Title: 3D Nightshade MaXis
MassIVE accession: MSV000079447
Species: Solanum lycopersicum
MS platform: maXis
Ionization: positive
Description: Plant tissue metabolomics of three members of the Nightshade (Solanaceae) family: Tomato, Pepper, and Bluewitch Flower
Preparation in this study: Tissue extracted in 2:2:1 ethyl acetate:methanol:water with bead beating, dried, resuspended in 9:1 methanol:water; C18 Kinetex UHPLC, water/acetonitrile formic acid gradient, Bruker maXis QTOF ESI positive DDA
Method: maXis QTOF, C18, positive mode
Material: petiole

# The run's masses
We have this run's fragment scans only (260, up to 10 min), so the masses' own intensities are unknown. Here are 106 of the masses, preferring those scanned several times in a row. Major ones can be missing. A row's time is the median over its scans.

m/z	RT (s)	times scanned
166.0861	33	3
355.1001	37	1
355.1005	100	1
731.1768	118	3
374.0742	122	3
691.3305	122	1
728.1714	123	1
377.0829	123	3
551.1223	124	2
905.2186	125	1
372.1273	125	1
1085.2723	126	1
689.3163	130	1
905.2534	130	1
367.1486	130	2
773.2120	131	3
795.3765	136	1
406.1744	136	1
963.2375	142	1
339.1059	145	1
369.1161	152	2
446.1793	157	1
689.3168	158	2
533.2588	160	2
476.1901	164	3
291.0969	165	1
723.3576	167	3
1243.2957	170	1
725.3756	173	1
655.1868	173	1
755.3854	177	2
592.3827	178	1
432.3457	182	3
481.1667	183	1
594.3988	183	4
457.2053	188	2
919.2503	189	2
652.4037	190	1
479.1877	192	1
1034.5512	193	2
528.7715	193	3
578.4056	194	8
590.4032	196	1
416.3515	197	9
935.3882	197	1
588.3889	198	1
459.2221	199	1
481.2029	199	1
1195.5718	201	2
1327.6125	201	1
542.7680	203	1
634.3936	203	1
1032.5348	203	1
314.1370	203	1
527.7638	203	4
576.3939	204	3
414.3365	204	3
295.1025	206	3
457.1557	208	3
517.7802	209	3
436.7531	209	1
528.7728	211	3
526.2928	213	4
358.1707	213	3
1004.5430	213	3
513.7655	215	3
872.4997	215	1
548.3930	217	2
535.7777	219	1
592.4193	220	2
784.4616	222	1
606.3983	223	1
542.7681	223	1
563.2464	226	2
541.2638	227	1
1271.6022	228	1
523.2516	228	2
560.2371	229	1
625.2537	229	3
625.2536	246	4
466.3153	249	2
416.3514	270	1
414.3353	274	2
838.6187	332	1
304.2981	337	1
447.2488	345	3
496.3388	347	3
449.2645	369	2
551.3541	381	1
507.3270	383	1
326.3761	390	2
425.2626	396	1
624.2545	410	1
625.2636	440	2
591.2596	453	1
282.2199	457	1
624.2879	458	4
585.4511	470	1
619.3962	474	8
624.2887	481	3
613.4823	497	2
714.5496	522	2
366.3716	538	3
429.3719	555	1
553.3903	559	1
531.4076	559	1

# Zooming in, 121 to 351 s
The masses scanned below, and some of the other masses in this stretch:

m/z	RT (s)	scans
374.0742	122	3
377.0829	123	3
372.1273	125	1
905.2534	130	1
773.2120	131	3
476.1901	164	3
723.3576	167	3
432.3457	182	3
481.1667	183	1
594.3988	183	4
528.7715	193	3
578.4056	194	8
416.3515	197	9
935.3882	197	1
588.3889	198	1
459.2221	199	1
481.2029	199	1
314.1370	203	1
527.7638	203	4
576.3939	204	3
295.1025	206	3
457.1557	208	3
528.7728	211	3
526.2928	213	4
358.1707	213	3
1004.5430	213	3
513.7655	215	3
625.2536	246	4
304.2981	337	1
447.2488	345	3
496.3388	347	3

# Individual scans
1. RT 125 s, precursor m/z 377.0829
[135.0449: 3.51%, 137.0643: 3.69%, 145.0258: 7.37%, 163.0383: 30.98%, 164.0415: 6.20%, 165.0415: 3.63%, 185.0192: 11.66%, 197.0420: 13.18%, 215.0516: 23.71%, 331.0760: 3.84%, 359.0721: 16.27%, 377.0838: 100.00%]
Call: Level 2: Chlorogenic Acid | C16H18O9 | [M+Na]+ | O=C(C=Cc1ccc(O)c(O)c1)OC1CC(O)(C(=O)O)CC(O)C1O The isomer Cryptochlorogenic acid (O=C(C=Cc1ccc(O)c(O)c1)OC1C(O)CC(O)(C(=O)O)CC1O) fits about as well. Class: Organic oxygen compounds / Organooxygen compounds.
Peak formulas, by exact mass:
  377.0838 precursor
  359.0721 C16H16NaO8+ loss of H2O
  215.0516 C7H12NaO6+
  197.0420 C7H10NaO5+
  163.0383 C9H7O3+

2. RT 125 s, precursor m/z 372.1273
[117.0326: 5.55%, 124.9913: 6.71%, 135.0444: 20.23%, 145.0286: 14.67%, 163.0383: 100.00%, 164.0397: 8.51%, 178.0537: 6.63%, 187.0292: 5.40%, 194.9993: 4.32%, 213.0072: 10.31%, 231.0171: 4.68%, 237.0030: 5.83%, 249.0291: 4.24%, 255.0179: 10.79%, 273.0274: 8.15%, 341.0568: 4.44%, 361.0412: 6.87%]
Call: Elutes with scan 1, and the two masses fit one molecule, C16H18O9, as [M+Na]+ there and [M+NH4]+ here. The ion is then C16H22NO9+.
Peak formulas, by exact mass:
  163.0383 C9H7O3+
  145.0286 C9H5O2+
  135.0444 C8H7O2+
  117.0326 C8H5O+
Candidates for C16H18O9 [M+NH4]+, with the chance of each:
  Chlorogenic Acid, O=C(C=Cc1ccc(O)c(O)c1)OC1CC(O)(C(=O)O)CC(O)C1O 0.10
  none of these 0.90

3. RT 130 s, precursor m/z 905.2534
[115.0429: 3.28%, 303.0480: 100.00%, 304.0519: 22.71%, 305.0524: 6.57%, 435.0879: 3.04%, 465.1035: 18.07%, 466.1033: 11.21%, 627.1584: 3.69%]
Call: Likely formula C38H48O25 ([M+H]+, ion C38H49O25+). (p = 0.97). Likely class: Flavonoids.
Peak formulas, by exact mass:
  465.1035 C21H21O12+
  303.0480 C15H11O7+

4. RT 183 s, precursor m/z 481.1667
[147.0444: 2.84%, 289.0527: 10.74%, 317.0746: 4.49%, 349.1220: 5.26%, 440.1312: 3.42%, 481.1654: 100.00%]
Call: Likely formula C21H30O11 ([M+Na]+, ion C21H30NaO11+). (p = 0.92).
Peak formulas, by exact mass:
  481.1654 precursor
  289.0527 C9H14NaO9+
  147.0444 C9H7O2+

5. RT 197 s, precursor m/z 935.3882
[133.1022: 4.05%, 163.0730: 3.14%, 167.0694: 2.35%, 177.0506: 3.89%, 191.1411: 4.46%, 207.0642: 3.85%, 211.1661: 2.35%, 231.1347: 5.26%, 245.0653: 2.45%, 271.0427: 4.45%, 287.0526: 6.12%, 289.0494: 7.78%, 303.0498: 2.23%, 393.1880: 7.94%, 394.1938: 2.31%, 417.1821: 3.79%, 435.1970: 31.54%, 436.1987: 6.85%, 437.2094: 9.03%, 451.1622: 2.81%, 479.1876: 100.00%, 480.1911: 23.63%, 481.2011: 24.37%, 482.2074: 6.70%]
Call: Ion formula C44H64NaO20+; adduct and structure open. (p = 0.96).
Peak formulas, by exact mass:
  231.1347 C13H20NaO2+
  191.1411 C11H20NaO+
  133.1022 C10H13+

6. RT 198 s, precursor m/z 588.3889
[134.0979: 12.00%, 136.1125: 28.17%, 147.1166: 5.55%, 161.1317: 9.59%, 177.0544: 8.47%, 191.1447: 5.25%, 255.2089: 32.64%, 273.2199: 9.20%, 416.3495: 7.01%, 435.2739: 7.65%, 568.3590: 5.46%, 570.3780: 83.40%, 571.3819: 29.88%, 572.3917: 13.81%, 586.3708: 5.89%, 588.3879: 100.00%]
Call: Level 4: C34H54NO7+.
Peak formulas, by exact mass:
  588.3879 precursor
  570.3780 C34H52NO6+ loss of H2O
  435.2739 C25H39O6+
  273.2199 C19H29O+
  255.2089 C19H27+
  177.0544 C10H9O3+
  161.1317 C12H17+
  147.1166 C11H15+
  136.1125 C9H14N+

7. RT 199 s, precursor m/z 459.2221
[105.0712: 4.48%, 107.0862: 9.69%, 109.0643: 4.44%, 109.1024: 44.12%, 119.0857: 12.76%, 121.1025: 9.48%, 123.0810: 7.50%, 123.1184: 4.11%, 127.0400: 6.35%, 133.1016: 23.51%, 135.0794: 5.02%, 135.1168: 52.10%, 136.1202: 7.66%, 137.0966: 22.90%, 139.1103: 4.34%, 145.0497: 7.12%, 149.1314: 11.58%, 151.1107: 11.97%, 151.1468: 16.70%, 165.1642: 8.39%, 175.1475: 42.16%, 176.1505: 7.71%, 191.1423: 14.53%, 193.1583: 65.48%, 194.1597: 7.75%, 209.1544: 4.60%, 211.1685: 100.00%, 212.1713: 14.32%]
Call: [M+H]+ of C22H34O10; a weak lead is CC1=CC(=O)CC(C)(C)C1CCC(C)OC1OC(COC(=O)CC(=O)O)C(O)C(O)C1O or something close to it. (p = 0.67). Likely class: Fatty Acyls.
Peak formulas, by exact mass:
  211.1685 C13H23O2+
  209.1544 C13H21O2+
  193.1583 C13H21O+
  191.1423 C13H19O+
  175.1475 C13H19+
  165.1642 C12H21+
  151.1468 C11H19+
  151.1107 C10H15O+
  149.1314 C11H17+
  145.0497 C6H9O4+
  137.0966 C9H13O+
  135.1168 C10H15+
  135.0794 C9H11O+
  133.1016 C10H13+
  127.0400 C6H7O3+
  123.0810 C8H11O+
  119.0857 C9H11+
  109.1024 C8H13+
  109.0643 C7H9O+
  107.0862 C8H11+
  105.0712 C8H9+

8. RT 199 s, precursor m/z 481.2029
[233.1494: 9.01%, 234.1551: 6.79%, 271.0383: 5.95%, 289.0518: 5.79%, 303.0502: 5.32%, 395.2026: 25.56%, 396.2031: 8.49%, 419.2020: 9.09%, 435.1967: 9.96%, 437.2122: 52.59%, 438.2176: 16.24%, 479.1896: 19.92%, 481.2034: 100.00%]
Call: Elutes with scan 7, and together they fit one molecule, C22H34O10, as [M+H]+ there and [M+Na]+ here. That would make the ion C22H34NaO10+.
Peak formulas, by exact mass:
  481.2034 precursor
  437.2122 C21H34NaO8+ loss of CO2
  435.1967 C21H32NaO8+ loss of CH2O2
  419.2020 C21H32NaO7+ loss of CH2O3
  395.2026 C19H32NaO7+ loss of C3H2O3
  289.0518 C9H14NaO9+
  233.1494 C13H22NaO2+

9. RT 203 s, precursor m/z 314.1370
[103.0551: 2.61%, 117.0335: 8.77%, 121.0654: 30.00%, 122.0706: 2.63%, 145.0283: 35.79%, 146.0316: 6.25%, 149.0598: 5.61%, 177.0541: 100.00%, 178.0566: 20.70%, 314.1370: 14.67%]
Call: [M+H]+, C18H19NO4, COc1cc(C=CC(O)=NCCc2ccc(O)cc2)ccc1O, feruloyltyramine [level 2] Stereochemistry is not determined.
Peak formulas, by exact mass:
  314.1370 precursor
  177.0541 C10H9O3+
  145.0283 C9H5O2+
  121.0654 C8H9O+ (*CCc1ccc(O)cc1)
  117.0335 C8H5O+

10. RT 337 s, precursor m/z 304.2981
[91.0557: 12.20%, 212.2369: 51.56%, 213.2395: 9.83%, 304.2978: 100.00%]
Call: [M]+ of C21H38N: Benzododecinium, CCCCCCCCCCCC[N+](C)(C)Cc1ccccc1, or an isomer much like it. (p = 0.97). Likely class: Benzene and substituted derivatives.
Peak formulas, by exact mass:
  304.2978 precursor
  212.2369 C14H30N+ loss of C7H8

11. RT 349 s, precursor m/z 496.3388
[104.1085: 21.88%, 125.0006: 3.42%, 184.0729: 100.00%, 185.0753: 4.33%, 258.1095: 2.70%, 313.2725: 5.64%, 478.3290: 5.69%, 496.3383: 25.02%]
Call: Ion formula C24H51NO7P+; adduct and structure open. (p = 0.99). Likely class: Glycerophospholipids.
Peak formulas, by exact mass:
  496.3383 precursor
  478.3290 C24H49NO6P+ loss of H2O
  313.2725 C19H37O3+
  184.0729 C5H15NO4P+

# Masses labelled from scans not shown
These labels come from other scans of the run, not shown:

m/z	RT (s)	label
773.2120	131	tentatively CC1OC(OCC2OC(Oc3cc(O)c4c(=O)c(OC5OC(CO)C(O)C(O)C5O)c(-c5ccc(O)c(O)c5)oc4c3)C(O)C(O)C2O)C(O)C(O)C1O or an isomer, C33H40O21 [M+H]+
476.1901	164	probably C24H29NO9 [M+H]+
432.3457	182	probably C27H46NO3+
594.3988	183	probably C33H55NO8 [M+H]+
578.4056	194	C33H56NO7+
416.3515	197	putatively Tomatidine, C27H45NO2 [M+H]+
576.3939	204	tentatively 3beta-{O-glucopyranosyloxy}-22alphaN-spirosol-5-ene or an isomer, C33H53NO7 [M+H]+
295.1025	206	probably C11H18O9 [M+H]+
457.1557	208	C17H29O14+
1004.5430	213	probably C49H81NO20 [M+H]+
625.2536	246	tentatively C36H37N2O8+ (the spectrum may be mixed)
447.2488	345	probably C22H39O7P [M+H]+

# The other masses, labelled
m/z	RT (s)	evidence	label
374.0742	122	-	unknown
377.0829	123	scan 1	putatively Chlorogenic Acid or an isomer, C16H18O9 [M+Na]+
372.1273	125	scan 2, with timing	probably [M+NH4]+ of the molecule that gives 377.0829 (putatively Chlorogenic Acid or an isomer)
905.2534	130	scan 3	probably C38H48O25 [M+H]+
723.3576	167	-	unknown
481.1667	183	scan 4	probably C21H30O11 [M+Na]+
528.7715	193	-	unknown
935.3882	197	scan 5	C44H64NaO20+
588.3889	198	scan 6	C34H54NO7+
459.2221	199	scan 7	tentatively CC1=CC(=O)CC(C)(C)C1CCC(C)OC1OC(COC(=O)CC(=O)O)C(O)C(O)C1O or an isomer, C22H34O10 [M+H]+
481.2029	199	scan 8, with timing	probably [M+Na]+ of the molecule that gives 459.2221 (C22H34O10)
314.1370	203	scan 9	putatively feruloyltyramine, C18H19NO4 [M+H]+
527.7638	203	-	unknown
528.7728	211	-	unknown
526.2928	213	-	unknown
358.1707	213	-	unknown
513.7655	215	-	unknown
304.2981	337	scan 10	Benzododecinium or an isomer, C21H38N [M]+, usually a lab contaminant
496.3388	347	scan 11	C24H51NO7P+

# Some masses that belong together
- At 123 s, 2 masses probably come from one molecule, putatively Chlorogenic Acid or an isomer (C16H18O9): 377.0829 [M+Na]+ and 372.1273 [M+NH4]+.
- At 199 s, 2 masses probably come from one molecule, tentatively CC1=CC(=O)CC(C)(C)C1CCC(C)OC1OC(COC(=O)CC(=O)O)C(O)C(O)C1O or an isomer (C22H34O10): 459.2221 [M+H]+ and 481.2029 [M+Na]+.